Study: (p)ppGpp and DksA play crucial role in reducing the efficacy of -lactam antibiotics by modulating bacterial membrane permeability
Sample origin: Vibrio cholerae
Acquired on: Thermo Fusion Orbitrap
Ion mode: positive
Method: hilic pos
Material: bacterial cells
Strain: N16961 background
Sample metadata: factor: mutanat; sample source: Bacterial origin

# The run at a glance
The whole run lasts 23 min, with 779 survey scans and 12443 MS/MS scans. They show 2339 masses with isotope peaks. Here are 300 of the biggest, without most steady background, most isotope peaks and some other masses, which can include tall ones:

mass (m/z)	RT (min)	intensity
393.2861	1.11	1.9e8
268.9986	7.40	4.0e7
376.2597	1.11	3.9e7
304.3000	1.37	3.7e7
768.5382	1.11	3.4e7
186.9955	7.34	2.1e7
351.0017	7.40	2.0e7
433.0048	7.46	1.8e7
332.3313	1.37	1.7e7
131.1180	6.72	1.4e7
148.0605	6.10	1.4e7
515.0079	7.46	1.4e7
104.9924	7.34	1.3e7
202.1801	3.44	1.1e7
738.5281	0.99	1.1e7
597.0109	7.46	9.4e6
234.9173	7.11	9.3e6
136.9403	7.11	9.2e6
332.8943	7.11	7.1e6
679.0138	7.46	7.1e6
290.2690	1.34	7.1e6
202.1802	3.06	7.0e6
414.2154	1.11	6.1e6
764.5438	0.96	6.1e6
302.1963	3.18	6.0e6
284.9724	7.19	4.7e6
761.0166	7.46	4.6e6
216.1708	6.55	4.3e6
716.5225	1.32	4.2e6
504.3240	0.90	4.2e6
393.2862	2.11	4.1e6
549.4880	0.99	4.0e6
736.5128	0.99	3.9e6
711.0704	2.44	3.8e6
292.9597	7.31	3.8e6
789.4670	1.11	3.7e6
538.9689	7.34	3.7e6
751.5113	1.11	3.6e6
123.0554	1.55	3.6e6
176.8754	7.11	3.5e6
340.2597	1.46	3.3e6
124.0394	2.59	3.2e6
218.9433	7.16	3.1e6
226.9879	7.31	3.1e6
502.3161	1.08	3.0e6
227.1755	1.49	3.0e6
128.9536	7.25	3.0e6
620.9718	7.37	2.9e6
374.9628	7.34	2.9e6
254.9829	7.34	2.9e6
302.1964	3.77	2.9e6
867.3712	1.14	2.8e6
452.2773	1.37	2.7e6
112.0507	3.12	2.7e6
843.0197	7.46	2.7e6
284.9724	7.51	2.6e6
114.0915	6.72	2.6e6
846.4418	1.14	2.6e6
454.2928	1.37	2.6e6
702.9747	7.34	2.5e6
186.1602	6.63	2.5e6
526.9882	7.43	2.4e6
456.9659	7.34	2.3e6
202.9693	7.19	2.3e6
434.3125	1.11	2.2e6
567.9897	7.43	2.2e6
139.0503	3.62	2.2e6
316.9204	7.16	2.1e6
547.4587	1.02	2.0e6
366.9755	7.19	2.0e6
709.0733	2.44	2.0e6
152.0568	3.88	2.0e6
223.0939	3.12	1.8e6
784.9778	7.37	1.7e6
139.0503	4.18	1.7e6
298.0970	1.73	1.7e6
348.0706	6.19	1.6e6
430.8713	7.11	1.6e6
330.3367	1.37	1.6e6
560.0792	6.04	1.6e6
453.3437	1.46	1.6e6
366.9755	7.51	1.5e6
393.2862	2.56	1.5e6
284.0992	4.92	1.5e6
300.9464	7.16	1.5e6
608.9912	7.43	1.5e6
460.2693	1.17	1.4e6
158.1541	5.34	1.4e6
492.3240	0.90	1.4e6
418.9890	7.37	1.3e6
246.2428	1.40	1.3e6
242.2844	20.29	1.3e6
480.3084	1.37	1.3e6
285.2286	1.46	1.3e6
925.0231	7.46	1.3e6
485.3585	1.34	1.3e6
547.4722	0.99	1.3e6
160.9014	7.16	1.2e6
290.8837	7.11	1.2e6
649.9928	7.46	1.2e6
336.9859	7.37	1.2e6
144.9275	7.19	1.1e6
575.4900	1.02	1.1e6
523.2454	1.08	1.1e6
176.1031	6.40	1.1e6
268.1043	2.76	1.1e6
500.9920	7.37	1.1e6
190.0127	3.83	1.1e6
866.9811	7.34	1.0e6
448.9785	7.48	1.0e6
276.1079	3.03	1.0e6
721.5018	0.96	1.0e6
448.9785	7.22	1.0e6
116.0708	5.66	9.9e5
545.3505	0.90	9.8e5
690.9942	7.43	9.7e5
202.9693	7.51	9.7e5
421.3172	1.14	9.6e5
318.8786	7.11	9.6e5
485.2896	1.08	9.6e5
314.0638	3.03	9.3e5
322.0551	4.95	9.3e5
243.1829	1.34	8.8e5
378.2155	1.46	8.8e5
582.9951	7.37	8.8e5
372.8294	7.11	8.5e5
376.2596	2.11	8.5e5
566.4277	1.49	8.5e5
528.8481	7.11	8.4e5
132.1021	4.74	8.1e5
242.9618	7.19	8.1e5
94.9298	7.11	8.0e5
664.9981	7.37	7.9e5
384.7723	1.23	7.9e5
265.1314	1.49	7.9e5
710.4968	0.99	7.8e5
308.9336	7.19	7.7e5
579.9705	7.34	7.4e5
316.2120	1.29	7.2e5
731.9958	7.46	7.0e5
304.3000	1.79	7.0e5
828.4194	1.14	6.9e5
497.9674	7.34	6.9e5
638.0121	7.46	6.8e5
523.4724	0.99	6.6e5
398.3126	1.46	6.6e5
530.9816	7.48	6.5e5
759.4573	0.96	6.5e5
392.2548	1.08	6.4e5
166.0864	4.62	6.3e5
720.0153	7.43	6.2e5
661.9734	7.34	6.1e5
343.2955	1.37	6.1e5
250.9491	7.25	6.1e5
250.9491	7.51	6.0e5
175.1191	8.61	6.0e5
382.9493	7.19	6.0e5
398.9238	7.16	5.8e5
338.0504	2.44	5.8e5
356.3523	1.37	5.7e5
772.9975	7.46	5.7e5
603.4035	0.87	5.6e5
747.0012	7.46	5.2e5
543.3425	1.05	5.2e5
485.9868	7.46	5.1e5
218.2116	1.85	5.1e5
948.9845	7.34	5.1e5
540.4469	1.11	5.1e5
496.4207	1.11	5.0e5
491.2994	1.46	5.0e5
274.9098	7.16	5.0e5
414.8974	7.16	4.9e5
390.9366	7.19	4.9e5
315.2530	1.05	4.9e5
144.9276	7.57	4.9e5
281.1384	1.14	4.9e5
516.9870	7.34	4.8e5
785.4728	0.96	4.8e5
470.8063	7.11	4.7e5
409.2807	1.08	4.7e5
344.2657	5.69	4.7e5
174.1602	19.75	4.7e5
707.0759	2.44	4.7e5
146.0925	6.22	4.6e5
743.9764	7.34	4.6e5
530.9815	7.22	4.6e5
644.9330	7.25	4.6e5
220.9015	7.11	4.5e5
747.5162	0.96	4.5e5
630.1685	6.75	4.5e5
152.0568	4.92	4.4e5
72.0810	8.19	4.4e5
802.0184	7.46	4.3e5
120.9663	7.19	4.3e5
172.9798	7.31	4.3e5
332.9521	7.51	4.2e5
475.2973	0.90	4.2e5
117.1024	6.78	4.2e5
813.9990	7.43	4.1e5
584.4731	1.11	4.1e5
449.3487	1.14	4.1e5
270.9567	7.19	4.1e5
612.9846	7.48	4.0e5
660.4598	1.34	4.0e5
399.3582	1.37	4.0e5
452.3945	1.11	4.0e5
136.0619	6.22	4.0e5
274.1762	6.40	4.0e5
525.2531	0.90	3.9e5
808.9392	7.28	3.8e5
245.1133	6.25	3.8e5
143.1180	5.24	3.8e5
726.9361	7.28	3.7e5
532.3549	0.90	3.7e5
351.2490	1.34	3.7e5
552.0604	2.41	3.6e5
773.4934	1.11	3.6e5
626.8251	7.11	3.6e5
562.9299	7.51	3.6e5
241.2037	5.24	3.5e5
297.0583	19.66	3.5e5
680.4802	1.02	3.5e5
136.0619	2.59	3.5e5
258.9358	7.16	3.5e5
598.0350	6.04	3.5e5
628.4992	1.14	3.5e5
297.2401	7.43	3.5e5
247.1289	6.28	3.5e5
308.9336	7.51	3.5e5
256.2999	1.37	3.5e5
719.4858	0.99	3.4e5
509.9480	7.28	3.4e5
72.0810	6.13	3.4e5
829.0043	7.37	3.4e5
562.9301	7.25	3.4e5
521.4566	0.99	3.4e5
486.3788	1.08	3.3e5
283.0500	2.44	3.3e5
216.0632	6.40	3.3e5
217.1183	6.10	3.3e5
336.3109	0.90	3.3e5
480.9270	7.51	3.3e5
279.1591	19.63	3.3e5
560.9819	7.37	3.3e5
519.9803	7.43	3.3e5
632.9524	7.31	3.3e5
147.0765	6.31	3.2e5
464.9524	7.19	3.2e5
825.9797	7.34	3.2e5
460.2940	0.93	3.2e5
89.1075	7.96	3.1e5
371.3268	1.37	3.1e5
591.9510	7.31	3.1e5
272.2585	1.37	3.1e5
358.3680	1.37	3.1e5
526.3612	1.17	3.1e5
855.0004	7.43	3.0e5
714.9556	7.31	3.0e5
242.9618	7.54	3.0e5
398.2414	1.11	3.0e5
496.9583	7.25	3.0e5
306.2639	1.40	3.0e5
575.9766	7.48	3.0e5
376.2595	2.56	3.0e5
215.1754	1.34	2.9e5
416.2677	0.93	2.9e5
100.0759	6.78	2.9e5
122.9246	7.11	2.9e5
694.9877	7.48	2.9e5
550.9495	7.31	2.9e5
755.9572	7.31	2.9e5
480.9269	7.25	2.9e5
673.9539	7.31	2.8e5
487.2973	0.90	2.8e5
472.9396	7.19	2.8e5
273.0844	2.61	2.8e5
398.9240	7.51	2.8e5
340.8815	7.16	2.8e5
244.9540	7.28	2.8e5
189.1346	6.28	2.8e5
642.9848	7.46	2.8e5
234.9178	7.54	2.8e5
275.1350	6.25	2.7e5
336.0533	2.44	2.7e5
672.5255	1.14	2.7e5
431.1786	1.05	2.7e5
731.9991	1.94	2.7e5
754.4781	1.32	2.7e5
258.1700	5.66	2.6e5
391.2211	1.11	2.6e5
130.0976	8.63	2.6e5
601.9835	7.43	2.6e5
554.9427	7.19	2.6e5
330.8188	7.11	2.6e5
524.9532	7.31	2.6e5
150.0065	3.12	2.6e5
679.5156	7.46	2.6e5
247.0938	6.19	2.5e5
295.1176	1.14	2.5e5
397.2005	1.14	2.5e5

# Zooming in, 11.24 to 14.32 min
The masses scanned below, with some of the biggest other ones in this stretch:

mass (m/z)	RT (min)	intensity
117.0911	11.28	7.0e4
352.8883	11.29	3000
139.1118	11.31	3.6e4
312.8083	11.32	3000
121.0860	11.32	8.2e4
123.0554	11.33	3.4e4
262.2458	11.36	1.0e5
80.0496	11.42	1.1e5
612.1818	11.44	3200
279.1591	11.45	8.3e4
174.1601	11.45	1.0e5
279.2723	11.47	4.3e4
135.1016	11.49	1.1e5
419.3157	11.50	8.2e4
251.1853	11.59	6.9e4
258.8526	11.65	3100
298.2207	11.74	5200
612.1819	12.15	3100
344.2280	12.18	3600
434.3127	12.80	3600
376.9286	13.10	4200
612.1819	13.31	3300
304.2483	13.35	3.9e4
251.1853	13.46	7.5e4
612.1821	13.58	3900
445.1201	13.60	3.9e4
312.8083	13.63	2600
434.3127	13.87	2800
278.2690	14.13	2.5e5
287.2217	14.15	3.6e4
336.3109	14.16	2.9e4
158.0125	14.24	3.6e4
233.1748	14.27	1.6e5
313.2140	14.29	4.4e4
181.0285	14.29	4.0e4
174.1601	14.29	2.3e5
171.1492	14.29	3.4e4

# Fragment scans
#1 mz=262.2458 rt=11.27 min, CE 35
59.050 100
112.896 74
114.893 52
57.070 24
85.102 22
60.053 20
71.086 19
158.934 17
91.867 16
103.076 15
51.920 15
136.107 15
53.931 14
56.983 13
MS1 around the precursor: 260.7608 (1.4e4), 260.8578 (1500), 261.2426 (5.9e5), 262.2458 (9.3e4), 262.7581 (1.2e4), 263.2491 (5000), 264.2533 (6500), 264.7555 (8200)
The ion is C15H33O3+. The selected precursor is its M+1 isotope peak.

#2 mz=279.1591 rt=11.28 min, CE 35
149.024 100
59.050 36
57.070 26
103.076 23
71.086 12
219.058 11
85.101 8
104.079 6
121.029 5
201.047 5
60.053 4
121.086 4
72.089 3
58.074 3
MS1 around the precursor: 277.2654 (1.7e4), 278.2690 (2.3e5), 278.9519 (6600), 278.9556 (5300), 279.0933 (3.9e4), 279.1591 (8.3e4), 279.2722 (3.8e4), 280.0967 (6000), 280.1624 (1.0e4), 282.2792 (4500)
C16H23O4+; most likely C16H22O4 as [M+H]+. No structure assigned. Class: Benzene and substituted derivatives. The spectrum may be mixed.
Candidates for C16H22O4 [M+H]+, with the chance of each: Dibutyl phthalate, CCCCOC(=O)c1ccccc1C(=O)OCCCC, p=34% | Octyl hydrogen phthalate, CCCCCCCCOC(=O)c1ccccc1C(=O)O, p=9% | Diisobutyl phthalate, CC(C)COC(=O)c1ccccc1C(=O)OCC(C)C, p=8% | not listed, p=49%

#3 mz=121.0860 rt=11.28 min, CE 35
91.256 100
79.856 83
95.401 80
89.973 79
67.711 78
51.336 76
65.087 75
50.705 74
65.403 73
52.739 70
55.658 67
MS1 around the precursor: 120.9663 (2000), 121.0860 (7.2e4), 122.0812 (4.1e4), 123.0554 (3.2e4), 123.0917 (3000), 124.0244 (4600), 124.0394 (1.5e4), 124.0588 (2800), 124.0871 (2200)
Best ion formula, uncertain: C5H13O3+. This scan alone may not settle the call. Much of the strong signal is not assigned to this ion.

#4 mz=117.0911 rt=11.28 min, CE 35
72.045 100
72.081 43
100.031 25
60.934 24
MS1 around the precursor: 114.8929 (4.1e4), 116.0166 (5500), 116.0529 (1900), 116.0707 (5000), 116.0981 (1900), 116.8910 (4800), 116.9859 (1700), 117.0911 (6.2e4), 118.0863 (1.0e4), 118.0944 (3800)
C6H13O2+; most likely C6H12O2 as [M+H]+. No structure assigned. Much of the strong signal is not assigned to this ion.

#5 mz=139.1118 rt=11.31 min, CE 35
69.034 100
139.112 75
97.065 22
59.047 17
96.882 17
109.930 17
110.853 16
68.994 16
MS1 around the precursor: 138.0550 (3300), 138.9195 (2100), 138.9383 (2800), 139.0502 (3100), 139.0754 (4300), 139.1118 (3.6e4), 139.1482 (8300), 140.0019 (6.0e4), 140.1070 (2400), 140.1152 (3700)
Losses from the precursor: C3H6 to 97.065. [M+H]+ of C9H14O; best candidate, uncertain: Isophorone, CC1=CC(=O)CC(C)(C)C1.
Candidates for C9H14O [M+H]+, with the chance of each: Isophorone, CC1=CC(=O)CC(C)(C)C1, p=61% | not listed, p=39%

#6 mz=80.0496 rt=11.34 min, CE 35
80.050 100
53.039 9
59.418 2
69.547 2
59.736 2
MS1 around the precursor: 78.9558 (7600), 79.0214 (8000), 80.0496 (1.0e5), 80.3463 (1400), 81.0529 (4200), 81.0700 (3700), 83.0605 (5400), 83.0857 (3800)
Losses from the precursor: HCN to 53.039. The ion is C5H6N+. This scan alone may not settle the call.

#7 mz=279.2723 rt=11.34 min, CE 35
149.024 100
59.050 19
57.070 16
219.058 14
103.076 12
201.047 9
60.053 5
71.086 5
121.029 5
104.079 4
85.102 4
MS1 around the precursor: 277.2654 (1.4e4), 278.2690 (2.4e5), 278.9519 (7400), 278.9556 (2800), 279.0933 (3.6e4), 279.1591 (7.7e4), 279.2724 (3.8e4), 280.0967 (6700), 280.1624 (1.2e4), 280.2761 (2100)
The ion is C15H36NO3+. The selected precursor is its M+1 isotope peak. The spectrum may be mixed.

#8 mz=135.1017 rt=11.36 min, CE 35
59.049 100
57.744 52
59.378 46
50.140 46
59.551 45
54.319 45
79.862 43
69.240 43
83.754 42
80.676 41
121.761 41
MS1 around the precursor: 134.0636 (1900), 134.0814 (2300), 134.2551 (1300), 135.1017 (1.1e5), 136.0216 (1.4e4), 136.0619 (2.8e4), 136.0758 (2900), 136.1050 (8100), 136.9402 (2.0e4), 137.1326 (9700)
The ion is C6H15O3+. This scan alone may not settle the call. Much of the strong signal is not assigned to this ion.

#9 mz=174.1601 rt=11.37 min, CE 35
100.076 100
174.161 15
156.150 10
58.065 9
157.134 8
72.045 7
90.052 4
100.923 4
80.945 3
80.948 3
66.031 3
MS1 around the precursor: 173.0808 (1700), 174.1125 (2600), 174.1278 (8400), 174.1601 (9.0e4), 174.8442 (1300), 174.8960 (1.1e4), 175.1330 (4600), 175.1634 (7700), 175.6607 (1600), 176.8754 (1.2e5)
[M+H]+ of C8H19N3O; best candidate, uncertain: N-[3-(3-aminopropylamino)propyl]acetamide, CC(=O)NCCCNCCCN. Class: Carboxylic acids and derivatives.
Candidates for C8H19N3O [M+H]+, with the chance of each: N-[3-(3-aminopropylamino)propyl]acetamide, CC(=O)NCCCNCCCN, p=52% | not listed, p=48%

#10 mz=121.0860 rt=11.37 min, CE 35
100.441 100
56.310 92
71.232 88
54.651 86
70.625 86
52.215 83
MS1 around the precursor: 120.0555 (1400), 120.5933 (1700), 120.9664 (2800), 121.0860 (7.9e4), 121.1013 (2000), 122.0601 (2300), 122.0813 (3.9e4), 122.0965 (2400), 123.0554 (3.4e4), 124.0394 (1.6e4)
Best ion formula, uncertain: C5H13O3+. This scan alone may not settle the call. Much of the strong signal is not assigned to this ion.

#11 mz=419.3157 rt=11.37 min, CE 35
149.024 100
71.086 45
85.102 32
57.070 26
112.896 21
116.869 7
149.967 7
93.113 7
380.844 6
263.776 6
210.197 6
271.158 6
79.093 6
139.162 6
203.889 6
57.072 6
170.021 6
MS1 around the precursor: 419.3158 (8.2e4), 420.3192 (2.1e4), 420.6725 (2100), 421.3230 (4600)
C26H43O4+; most likely C26H42O4 as [M+H]+. No structure assigned. Class: Benzene and substituted derivatives. This scan alone may not settle the call.

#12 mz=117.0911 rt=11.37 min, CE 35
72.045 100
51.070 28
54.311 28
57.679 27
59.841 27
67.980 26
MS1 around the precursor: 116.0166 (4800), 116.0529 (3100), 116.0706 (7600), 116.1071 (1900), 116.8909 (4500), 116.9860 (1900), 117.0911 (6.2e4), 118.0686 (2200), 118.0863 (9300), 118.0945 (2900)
C6H13O2+; most likely C6H12O2 as [M+H]+. No structure assigned. Much of the strong signal is not assigned to this ion.

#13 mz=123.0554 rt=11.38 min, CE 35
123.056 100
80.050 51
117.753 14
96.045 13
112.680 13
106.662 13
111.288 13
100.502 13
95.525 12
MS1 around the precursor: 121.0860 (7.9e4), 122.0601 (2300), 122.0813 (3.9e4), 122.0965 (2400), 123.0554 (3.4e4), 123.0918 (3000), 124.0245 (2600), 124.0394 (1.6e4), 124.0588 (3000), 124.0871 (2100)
Losses from the precursor: HCN to 96.045, HNCO to 80.050. Tentatively Nicotinamide, NC(=O)c1cccnc1 or a related isomer (C6H6N2O, [M+H]+).

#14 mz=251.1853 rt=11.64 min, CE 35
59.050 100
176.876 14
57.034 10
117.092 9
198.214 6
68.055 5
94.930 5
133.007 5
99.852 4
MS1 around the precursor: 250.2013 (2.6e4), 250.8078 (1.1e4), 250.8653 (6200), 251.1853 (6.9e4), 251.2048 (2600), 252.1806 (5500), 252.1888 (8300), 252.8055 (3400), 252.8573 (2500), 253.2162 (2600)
[M+H]+ of C12H26O5; best candidate, uncertain: Tetrapropylene glycol, CC(O)COC(C)COC(C)COC(C)CO.
Candidates for C12H26O5 [M+H]+, with the chance of each: Tetrapropylene glycol, CC(O)COC(C)COC(C)COC(C)CO, p=52% | CC(O)COC(C)COCC(C)OCC(C)O, p=6% | 1-[2-[2-(2-hydroxypropoxy)propoxy]propoxy]propan-2-ol, CC(O)COCC(C)OCC(C)OCC(C)O, p=5% | CC(O)COCC(C)OC(C)COCC(C)O, p=5% | 3-[3-[3-(3-hydroxypropoxy)propoxy]propoxy]propan-1-ol, OCCCOCCCOCCCOCCCO, p=5% | not listed, p=27%

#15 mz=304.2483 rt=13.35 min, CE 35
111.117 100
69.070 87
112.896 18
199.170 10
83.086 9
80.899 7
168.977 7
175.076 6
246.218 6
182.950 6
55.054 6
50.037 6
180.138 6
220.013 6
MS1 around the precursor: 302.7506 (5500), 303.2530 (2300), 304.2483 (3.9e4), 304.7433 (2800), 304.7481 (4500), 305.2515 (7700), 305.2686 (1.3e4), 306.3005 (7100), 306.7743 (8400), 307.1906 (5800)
Likely 2,2,4-Trimethyl-1,3-pentadienol diisobutyrate, CC(C)C(=O)OCC(C)(C)C(OC(=O)C(C)C)C(C)C (C16H30O4, [M+NH4]+). Class: Carboxylic acids and derivatives.
Candidates for C16H30O4 [M+NH4]+, with the chance of each: 2,2,4-Trimethyl-1,3-pentadienol diisobutyrate, CC(C)C(=O)OCC(C)(C)C(OC(=O)C(C)C)C(C)C, p=89% | not listed, p=11%

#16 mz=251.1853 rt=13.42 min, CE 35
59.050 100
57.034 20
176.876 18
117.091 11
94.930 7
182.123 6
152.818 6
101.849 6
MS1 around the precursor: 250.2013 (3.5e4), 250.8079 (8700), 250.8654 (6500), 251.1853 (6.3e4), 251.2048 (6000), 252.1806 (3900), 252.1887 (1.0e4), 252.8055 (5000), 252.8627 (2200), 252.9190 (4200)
[M+H]+ of C12H26O5; best candidate, uncertain: Tetrapropylene glycol, CC(O)COC(C)COC(C)COC(C)CO. Class: Organooxygen compounds.
Candidates for C12H26O5 [M+H]+, with the chance of each: Tetrapropylene glycol, CC(O)COC(C)COC(C)COC(C)CO, p=53% | CC(O)COC(C)COCC(C)OCC(C)O, p=6% | 1-[2-[2-(2-hydroxypropoxy)propoxy]propoxy]propan-2-ol, CC(O)COCC(C)OCC(C)OCC(C)O, p=5% | CC(O)COCC(C)OC(C)COCC(C)O, p=5% | 3-[3-[3-(3-hydroxypropoxy)propoxy]propoxy]propan-1-ol, OCCCOCCCOCCCOCCCO, p=5% | not listed, p=26%

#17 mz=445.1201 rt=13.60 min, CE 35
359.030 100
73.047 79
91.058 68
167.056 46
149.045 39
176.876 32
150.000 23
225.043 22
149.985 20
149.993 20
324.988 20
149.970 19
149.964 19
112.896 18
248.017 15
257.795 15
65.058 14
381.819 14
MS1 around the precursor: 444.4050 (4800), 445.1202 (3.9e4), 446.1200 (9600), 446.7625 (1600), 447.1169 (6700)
Reads as siloxane background ion.

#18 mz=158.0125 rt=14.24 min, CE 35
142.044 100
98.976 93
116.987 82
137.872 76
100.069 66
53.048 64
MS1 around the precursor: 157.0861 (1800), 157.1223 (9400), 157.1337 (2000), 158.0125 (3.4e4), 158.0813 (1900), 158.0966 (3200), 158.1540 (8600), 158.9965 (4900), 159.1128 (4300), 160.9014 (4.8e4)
Reads as inorganic or metal-containing ion. This scan alone may not settle the call.

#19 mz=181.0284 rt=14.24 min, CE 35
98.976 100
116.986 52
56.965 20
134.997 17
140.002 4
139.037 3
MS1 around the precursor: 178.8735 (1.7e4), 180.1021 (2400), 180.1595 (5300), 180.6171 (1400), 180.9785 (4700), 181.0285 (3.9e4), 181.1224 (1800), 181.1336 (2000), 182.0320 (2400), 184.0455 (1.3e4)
Reads as inorganic or metal-containing ion.

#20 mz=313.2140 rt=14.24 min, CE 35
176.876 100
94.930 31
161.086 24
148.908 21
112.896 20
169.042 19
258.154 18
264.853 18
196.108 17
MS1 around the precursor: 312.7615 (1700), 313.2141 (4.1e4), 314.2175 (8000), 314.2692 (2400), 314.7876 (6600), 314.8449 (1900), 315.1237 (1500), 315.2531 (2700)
The ion is C16H34KO3+. Another ion of the same compound would help confirm this. Much of the strong signal is not assigned to this ion.

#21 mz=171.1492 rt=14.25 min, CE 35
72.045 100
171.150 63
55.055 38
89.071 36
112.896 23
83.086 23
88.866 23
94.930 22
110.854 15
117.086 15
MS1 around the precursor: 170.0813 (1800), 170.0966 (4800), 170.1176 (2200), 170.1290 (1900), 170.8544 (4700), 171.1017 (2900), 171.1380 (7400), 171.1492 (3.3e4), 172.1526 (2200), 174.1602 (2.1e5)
[M+H]+ of C9H18N2O; best candidate, uncertain: 3-Cyclohexyl-1,1-dimethylurea, CN(C)C(=O)NC1CCCCC1.
Candidates for C9H18N2O [M+H]+, with the chance of each: 3-Cyclohexyl-1,1-dimethylurea, CN(C)C(=O)NC1CCCCC1, p=60% | N,N,4,4,6-pentamethyl-5,6-dihydro-1,3-oxazin-2-amine, CC1CC(C)(C)N=C(N(C)C)O1, p=5% | not listed, p=35%

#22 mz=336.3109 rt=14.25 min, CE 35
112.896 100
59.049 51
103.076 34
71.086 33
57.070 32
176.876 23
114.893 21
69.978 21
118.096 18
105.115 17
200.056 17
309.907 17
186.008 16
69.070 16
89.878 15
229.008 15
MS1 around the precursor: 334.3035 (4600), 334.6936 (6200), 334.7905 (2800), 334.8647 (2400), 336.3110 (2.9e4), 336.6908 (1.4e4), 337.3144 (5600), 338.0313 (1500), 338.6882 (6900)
Best ion formula, uncertain: C18H42NO4+. This scan alone may not settle the call. Much of the strong signal is not assigned to this ion.

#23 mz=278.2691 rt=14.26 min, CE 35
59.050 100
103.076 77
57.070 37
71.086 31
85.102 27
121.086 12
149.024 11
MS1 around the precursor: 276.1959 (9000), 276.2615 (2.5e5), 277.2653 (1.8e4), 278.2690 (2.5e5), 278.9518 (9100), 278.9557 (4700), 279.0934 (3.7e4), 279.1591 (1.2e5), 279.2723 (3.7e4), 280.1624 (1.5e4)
Tentatively 1-[2-(2-methoxyethoxy)ethoxy]decane, CCCCCCCCCCOCCOCCOC or a related isomer (C15H32O3, [M+NH4]+). Class: Organooxygen compounds.

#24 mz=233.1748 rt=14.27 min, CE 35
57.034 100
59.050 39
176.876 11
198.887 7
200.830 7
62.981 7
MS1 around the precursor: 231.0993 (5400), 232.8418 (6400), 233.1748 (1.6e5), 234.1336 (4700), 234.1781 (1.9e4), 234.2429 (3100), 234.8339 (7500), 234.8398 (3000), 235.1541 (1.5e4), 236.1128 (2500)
Best ion formula, uncertain: C12H25O4+.
Candidates, with the chance of each: CC(O)COC(C)COCC(C)OCC(C)O as [M+H-H2O]+, p=4% | Tetrapropylene glycol, CC(O)COC(C)COC(C)COC(C)CO as [M+H-H2O]+, p=4% | CC=COCC(C)OCC(C)OCC(C)O as [M+H]+, p=3% | not listed, p=89%

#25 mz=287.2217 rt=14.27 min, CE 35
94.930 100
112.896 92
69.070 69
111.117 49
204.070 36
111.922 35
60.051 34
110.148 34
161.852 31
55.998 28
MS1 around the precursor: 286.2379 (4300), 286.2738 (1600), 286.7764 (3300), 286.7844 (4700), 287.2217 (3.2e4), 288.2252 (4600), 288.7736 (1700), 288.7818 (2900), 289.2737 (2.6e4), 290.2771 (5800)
The ion is C16H31O4+. This scan alone may not settle the call. Much of the strong signal is not assigned to this ion.

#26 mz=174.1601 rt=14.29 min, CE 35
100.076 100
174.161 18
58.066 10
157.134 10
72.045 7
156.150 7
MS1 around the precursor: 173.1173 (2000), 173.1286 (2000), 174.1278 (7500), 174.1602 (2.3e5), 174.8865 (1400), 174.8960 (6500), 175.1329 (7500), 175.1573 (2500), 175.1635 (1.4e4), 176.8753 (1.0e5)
[M+H]+ of C8H19N3O; best candidate, uncertain: N-[3-(3-aminopropylamino)propyl]acetamide, CC(=O)NCCCNCCCN. Class: Carboxylic acids and derivatives.
Candidates for C8H19N3O [M+H]+, with the chance of each: N-[3-(3-aminopropylamino)propyl]acetamide, CC(=O)NCCCNCCCN, p=52% | not listed, p=48%

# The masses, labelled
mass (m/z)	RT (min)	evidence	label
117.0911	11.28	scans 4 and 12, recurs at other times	probably C6H12O2 [M+H]+ (the spectrum may be mixed) (perhaps background, or a peak's tail)
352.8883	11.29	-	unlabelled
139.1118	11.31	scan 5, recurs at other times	tentatively Isophorone, C9H14O [M+H]+ (perhaps background, or a peak's tail)
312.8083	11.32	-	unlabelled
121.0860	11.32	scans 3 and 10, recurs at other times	tentatively C5H13O3+ (the spectrum may be mixed) (perhaps background, or a peak's tail)
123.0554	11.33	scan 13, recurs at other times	tentatively Nicotinamide or an isomer, C6H6N2O [M+H]+ (perhaps background, or a peak's tail)
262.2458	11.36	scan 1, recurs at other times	perhaps an isotope peak of C15H33O3+ (perhaps background, or a peak's tail)
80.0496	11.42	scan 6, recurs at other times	probably C5H6N+ (perhaps background, or a peak's tail)
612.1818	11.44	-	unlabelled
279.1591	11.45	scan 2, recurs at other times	probably C16H22O4 [M+H]+ (the spectrum may be mixed) (perhaps background, or a peak's tail)
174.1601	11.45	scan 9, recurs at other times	tentatively N-[3-(3-aminopropylamino)propyl]acetamide, C8H19N3O [M+H]+ (perhaps background, or a peak's tail)
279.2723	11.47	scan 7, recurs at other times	perhaps an isotope peak of C15H36NO3+ (perhaps background, or a peak's tail)
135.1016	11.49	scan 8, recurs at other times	probably C6H15O3+ (the spectrum may be mixed) (perhaps background, or a peak's tail)
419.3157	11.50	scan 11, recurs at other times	probably C26H42O4 [M+H]+ (perhaps background, or a peak's tail)
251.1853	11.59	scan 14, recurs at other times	tentatively Tetrapropylene glycol, C12H26O5 [M+H]+, usually a lab contaminant (perhaps background, or a peak's tail)
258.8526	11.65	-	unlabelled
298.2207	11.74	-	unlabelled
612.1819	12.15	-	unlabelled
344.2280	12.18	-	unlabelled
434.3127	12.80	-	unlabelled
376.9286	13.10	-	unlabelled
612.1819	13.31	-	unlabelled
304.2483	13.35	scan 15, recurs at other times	likely 2,2,4-Trimethyl-1,3-pentadienol diisobutyrate, C16H30O4 [M+NH4]+, usually a lab contaminant (perhaps background, or a peak's tail)
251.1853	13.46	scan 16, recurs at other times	tentatively Tetrapropylene glycol, C12H26O5 [M+H]+, usually a lab contaminant (perhaps background, or a peak's tail)
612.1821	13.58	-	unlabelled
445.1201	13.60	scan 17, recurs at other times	probably a siloxane background ion (perhaps background, or a peak's tail)
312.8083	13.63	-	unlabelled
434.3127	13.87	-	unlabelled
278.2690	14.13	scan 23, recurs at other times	tentatively 1-[2-(2-methoxyethoxy)ethoxy]decane or an isomer, C15H32O3 [M+NH4]+, usually a lab contaminant (perhaps background, or a peak's tail)
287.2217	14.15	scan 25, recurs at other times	probably C16H31O4+ (the spectrum may be mixed) (perhaps background, or a peak's tail)
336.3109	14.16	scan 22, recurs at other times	tentatively C18H42NO4+ (the spectrum may be mixed) (perhaps background, or a peak's tail)
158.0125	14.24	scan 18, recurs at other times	probably an inorganic or metal-containing ion (perhaps background, or a peak's tail)
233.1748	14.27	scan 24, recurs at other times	tentatively C12H25O4+ (perhaps background, or a peak's tail)
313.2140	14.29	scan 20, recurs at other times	probably C16H34KO3+ (the spectrum may be mixed) (perhaps background, or a peak's tail)
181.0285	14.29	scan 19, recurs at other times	probably an inorganic or metal-containing ion (perhaps background, or a peak's tail)
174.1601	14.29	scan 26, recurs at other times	tentatively N-[3-(3-aminopropylamino)propyl]acetamide, C8H19N3O [M+H]+ (perhaps background, or a peak's tail)
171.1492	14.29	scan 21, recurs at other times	tentatively 3-Cyclohexyl-1,1-dimethylurea, C9H18N2O [M+H]+ (perhaps background, or a peak's tail)